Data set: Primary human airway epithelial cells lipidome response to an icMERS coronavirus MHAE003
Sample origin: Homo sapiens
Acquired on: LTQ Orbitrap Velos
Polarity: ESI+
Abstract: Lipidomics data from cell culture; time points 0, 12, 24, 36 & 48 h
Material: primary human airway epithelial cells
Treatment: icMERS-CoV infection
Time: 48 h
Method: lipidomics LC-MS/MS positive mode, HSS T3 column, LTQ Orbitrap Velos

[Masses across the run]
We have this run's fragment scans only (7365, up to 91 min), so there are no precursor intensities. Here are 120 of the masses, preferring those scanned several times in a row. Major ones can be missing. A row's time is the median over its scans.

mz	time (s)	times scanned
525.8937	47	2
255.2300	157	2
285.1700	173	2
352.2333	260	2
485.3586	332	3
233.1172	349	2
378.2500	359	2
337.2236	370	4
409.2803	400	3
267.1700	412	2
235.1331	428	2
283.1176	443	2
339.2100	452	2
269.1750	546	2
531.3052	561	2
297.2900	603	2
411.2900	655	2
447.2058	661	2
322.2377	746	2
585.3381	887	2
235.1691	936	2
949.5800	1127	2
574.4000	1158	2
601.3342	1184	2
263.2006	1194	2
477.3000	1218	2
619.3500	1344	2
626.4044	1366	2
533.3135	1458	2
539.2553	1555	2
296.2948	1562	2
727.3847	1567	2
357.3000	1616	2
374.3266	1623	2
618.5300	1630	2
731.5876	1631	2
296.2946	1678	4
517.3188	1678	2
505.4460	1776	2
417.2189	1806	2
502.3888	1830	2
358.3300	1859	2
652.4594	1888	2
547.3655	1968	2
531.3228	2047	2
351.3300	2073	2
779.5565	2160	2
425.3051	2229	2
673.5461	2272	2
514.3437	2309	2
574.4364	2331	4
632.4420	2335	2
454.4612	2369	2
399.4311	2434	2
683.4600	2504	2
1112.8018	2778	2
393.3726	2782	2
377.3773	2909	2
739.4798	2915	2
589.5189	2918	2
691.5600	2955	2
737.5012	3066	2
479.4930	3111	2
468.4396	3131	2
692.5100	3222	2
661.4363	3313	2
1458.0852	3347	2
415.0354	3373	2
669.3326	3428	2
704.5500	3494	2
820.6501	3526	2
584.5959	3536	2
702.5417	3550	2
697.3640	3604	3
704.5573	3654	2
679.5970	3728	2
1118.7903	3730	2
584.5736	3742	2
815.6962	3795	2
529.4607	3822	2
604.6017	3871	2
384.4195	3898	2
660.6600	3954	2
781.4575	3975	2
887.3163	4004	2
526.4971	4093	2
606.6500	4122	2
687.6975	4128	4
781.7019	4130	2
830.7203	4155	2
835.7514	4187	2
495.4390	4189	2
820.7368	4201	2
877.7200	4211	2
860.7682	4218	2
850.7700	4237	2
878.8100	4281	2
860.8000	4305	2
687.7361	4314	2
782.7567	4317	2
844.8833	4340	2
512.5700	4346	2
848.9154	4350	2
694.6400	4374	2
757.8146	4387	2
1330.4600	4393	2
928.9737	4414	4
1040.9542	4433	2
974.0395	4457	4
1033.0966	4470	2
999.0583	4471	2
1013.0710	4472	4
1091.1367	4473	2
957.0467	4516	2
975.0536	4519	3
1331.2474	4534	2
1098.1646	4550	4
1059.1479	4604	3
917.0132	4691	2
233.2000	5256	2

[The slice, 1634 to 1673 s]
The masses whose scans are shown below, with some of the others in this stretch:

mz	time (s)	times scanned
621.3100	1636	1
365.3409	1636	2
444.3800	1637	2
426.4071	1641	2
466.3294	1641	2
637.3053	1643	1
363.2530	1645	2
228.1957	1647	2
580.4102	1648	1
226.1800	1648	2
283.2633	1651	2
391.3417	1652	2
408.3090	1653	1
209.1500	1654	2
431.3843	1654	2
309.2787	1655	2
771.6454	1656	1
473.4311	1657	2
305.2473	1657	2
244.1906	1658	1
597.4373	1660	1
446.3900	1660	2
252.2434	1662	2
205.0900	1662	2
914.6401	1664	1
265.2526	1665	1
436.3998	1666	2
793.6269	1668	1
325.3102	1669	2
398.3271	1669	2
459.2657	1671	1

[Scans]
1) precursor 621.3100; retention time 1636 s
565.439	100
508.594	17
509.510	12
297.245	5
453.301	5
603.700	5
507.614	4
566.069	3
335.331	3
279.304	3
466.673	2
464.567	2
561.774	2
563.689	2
Ion formula probably C33H51O7P2+. This scan alone may not settle the call. Some main peaks are unassigned, so the spectrum may be mixed.

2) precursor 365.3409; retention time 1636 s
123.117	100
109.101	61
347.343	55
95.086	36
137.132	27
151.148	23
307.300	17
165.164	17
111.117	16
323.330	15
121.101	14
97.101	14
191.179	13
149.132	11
Likely formula C24H44O2 ([M+H]+, ion C24H45O2+). Confidence 0.80.
Fragment ions: 95.086 C7H11+; 97.101 C7H13+; 109.101 C8H13+; 111.117 C8H15+; 121.101 C9H13+; 123.117 C9H15+; 137.132 C10H17+; 149.132 C11H17+; 151.148 C11H19+; 165.164 C12H21+; 191.179 C14H23+; 307.300 C21H39O+; 323.330 C22H43O+

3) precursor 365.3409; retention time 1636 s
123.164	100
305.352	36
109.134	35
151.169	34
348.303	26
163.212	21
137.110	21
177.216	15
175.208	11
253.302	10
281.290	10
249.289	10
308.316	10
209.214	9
The ion is C24H45O2+. This scan alone may not settle the call. Some main peaks are unassigned, so the spectrum may be mixed.

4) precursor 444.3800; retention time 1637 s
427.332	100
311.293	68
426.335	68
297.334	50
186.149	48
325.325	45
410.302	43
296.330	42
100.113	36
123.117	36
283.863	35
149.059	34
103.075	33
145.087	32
Low-mass fragments fit 123.117 C9H15+, 100.113 C6H14N+. No confident formula. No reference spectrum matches.

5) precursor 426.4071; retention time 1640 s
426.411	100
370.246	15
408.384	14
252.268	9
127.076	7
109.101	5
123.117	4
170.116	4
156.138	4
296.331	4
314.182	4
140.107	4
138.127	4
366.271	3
Low-mass fragments fit 138.127 C9H16N+, 123.117 C9H15+, 109.101 C8H13+. No confident formula. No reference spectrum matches.

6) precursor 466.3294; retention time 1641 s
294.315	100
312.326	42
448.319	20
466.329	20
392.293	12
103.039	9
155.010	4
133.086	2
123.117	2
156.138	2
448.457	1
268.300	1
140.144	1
Likely formula C23H48NO6P ([M+H]+, ion C23H49NO6P+). Confidence 0.97. Class: Glycerophospholipids.
Fragment ions: 103.039 C4H7O3+; 155.010 C3H8O5P+; 294.315 C20H40N+; 312.326 C20H42NO+; 392.293 C20H43NO4P+; 448.319 C23H47NO5P+; 466.329 C23H49NO6P+ precursor

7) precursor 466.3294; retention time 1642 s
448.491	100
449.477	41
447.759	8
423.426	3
The ion is C23H49NO6P+. This scan alone may not settle the call. Some main peaks are unassigned, so the spectrum may be mixed.

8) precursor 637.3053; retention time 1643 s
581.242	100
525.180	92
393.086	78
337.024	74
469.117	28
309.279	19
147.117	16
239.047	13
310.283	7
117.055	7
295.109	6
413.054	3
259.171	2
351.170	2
Ion formula probably C33H51O8P2+. Confidence 0.58.
Candidates for C33H50O8P2 [M+H]+, with the chance of each: CC(C)(C)c1ccc(OP2(=O)OCC3(CO2)COP(=O)(Oc2ccc(C(C)(C)C)cc2C(C)(C)C)OC3)c(C(C)(C)C)c1: 0.28; none of these: 0.72
Fragment ions: 117.055 C5H9O3+; 147.117 C11H15+; 239.047 C11H12O4P+; 295.109 C15H20O4P+; 309.279 C20H37O2+; 393.086 C15H23O8P2+; 469.117 C21H27O8P2+; 525.180 C25H35O8P2+; 581.242 C29H43O8P2+

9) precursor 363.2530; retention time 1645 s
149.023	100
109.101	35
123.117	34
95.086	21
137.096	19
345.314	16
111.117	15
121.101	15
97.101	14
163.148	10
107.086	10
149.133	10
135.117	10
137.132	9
Likely formula C22H34O4 ([M+H]+, ion C22H35O4+). Confidence 0.93. Class: Benzene and substituted derivatives.
Fragment ions: 95.086 C7H11+; 97.101 C7H13+; 107.086 C8H11+; 109.101 C8H13+; 111.117 C8H15+; 121.101 C9H13+; 123.117 C9H15+; 135.117 C10H15+; 137.096 C9H13O+; 137.132 C10H17+; 149.023 C8H5O3+; 149.133 C11H17+; 163.148 C12H19+

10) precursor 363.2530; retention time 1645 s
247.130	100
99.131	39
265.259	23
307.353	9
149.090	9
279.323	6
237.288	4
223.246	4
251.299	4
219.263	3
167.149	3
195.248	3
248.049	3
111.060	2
Ion formula probably C22H35O4+. Some main peaks are unassigned, so the spectrum may be mixed.

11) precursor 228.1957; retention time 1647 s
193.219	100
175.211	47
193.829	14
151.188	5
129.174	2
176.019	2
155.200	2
Ion formula probably C13H26NO2+. This scan alone may not settle the call. Some main peaks are unassigned, so the spectrum may be mixed.

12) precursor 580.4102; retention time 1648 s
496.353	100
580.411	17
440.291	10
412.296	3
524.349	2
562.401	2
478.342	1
Ion formula probably C35H54N3O4+. Confidence 0.64.
Fragment ions: 440.291 C26H38N3O3+; 496.353 C30H46N3O3+; 580.411 C35H54N3O4+ precursor

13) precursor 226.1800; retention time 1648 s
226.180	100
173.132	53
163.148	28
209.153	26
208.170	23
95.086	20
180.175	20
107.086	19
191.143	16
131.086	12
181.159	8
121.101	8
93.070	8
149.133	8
The ion is C13H24NO2+. Confidence 1.00.
Fragment ions: 93.070 C7H9+; 95.086 C7H11+; 107.086 C8H11+; 121.101 C9H13+; 131.086 C10H11+; 149.133 C11H17+; 163.148 C12H19+; 173.132 C13H17+; 180.175 C12H22N+; 181.159 C12H21O+; 191.143 C13H19O+; 208.170 C13H22NO+; 209.153 C13H21O2+; 226.180 C13H24NO2+ precursor

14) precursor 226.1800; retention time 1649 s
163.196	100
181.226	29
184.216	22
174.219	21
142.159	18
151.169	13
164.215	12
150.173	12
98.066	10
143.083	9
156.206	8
The ion is C13H24NO2+. This scan alone may not settle the call. Some main peaks are unassigned, so the spectrum may be mixed.

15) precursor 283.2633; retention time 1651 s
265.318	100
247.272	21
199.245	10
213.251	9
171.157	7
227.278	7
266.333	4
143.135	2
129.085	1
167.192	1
Ion formula probably C18H35O2+. Some main peaks are unassigned, so the spectrum may be mixed.

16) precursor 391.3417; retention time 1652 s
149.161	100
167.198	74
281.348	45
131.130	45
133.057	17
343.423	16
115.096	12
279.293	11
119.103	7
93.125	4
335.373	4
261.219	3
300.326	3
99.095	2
The ion is C22H47O5+. This scan alone may not settle the call. Some main peaks are unassigned, so the spectrum may be mixed.

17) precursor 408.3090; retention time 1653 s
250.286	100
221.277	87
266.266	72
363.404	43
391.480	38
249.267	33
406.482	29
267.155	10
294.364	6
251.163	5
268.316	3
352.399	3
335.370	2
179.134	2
Ion formula probably C24H42NO4+. This scan alone may not settle the call. Some main peaks are unassigned, so the spectrum may be mixed.

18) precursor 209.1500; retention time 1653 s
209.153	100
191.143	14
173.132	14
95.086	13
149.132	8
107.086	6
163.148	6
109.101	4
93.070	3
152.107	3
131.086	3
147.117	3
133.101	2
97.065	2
No confident formula. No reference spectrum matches.

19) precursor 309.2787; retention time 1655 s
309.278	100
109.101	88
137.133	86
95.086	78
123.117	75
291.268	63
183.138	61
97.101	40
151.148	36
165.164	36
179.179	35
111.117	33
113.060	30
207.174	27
The ion is C20H37O2+. Confidence 1.00.
Fragment ions: 95.086 C7H11+; 97.101 C7H13+; 109.101 C8H13+; 111.117 C8H15+; 113.060 C6H9O2+; 123.117 C9H15+; 137.133 C10H17+; 151.148 C11H19+; 165.164 C12H21+; 179.179 C13H23+; 183.138 C11H19O2+; 207.174 C14H23O+; 291.268 C20H35O+; 309.278 C20H37O2+ precursor

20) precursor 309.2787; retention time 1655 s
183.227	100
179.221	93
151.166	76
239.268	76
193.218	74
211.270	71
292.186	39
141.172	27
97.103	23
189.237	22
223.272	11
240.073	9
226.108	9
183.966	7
Ion formula probably C20H37O2+. Some main peaks are unassigned, so the spectrum may be mixed.

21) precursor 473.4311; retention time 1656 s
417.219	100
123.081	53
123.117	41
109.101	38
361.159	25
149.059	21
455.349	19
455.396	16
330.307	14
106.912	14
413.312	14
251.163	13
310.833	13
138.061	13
Low-mass fragments fit 123.117 C9H15+, 109.101 C8H13+. No confident formula. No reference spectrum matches.

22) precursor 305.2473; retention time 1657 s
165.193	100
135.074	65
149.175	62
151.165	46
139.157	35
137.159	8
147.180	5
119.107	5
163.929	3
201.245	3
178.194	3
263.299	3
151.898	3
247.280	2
The ion is C20H33O2+. This scan alone may not settle the call. Some main peaks are unassigned, so the spectrum may be mixed.

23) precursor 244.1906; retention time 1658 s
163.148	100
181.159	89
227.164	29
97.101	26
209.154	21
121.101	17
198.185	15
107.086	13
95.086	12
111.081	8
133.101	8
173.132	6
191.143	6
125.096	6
The ion is C13H26NO3+. Confidence 1.00.
Fragment ions: 95.086 C7H11+; 97.101 C7H13+; 107.086 C8H11+; 111.081 C7H11O+; 121.101 C9H13+; 125.096 C8H13O+; 133.101 C10H13+; 163.148 C12H19+; 173.132 C13H17+; 181.159 C12H21O+; 191.143 C13H19O+; 198.185 C12H24NO+; 209.154 C13H21O2+; 227.164 C13H23O3+

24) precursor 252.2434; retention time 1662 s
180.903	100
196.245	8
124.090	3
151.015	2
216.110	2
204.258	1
The ion is C15H30N3+. This scan alone may not settle the call. Some main peaks are unassigned, so the spectrum may be mixed.

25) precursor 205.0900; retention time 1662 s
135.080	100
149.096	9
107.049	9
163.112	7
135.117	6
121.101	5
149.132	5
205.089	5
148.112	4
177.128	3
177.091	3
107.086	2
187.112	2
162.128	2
No confident formula. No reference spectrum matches.

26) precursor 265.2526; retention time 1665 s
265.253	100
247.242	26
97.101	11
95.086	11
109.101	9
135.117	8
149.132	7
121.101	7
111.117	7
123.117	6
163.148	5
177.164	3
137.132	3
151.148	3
The ion is C18H33O+. Confidence 1.00. Class: Fatty Acyls.
Fragment ions: 95.086 C7H11+; 97.101 C7H13+; 109.101 C8H13+; 111.117 C8H15+; 121.101 C9H13+; 123.117 C9H15+; 135.117 C10H15+; 137.132 C10H17+; 149.132 C11H17+; 151.148 C11H19+; 163.148 C12H19+; 177.164 C13H21+; 247.242 C18H31+; 265.253 C18H33O+ precursor

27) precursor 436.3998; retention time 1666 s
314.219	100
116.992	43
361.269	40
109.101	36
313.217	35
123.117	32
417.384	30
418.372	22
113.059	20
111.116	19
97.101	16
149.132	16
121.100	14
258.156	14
Low-mass fragments fit 123.117 C9H15+, 111.116 C8H15+, 109.101 C8H13+, 97.101 C7H13+. No confident formula. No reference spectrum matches.

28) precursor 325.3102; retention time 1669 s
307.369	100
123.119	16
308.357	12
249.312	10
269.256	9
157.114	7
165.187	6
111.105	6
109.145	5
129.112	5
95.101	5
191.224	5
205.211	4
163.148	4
The ion is C21H41O2+. This scan alone may not settle the call. Some main peaks are unassigned, so the spectrum may be mixed.

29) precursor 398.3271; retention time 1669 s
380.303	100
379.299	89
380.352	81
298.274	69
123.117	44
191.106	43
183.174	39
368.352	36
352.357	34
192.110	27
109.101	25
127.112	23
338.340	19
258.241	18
Low-mass fragments fit 123.117 C9H15+, 109.101 C8H13+. No confident formula. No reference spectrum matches.

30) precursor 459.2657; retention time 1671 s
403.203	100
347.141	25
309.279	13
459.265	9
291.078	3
Ion formula probably C27H40O4P+. Confidence 0.54.
Fragment ions: 347.141 C19H24O4P+; 403.203 C23H32O4P+; 459.265 C27H40O4P+ precursor

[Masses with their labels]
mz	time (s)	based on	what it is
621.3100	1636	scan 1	tentatively C33H51O7P2+ (the spectrum may be mixed)
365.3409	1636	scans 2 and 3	probably C24H44O2 [M+H]+
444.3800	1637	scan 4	unassigned
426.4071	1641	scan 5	unassigned
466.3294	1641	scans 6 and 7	probably C23H48NO6P [M+H]+
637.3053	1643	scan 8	tentatively C33H51O8P2+
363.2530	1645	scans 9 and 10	probably C22H34O4 [M+H]+
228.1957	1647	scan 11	tentatively C13H26NO2+ (the spectrum may be mixed)
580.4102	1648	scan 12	tentatively C35H54N3O4+
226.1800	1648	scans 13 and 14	C13H24NO2+
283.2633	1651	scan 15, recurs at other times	tentatively C18H35O2+ (the spectrum may be mixed) (perhaps background, or a peak's tail)
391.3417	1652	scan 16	probably C22H47O5+ (the spectrum may be mixed)
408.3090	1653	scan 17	tentatively C24H42NO4+ (the spectrum may be mixed)
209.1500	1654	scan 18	unassigned
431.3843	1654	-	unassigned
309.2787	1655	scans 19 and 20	C20H37O2+
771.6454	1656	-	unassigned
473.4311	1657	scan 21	unassigned
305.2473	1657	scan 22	probably C20H33O2+ (the spectrum may be mixed)
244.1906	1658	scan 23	C13H26NO3+
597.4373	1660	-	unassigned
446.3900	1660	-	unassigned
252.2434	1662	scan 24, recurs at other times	probably C15H30N3+ (the spectrum may be mixed) (perhaps background, or a peak's tail)
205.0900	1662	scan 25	unassigned
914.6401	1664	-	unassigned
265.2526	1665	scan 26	C18H33O+
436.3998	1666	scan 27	unassigned
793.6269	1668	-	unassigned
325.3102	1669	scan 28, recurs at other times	probably C21H41O2+ (the spectrum may be mixed) (perhaps background, or a peak's tail)
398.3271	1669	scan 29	unassigned
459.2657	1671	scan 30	tentatively C27H40O4P+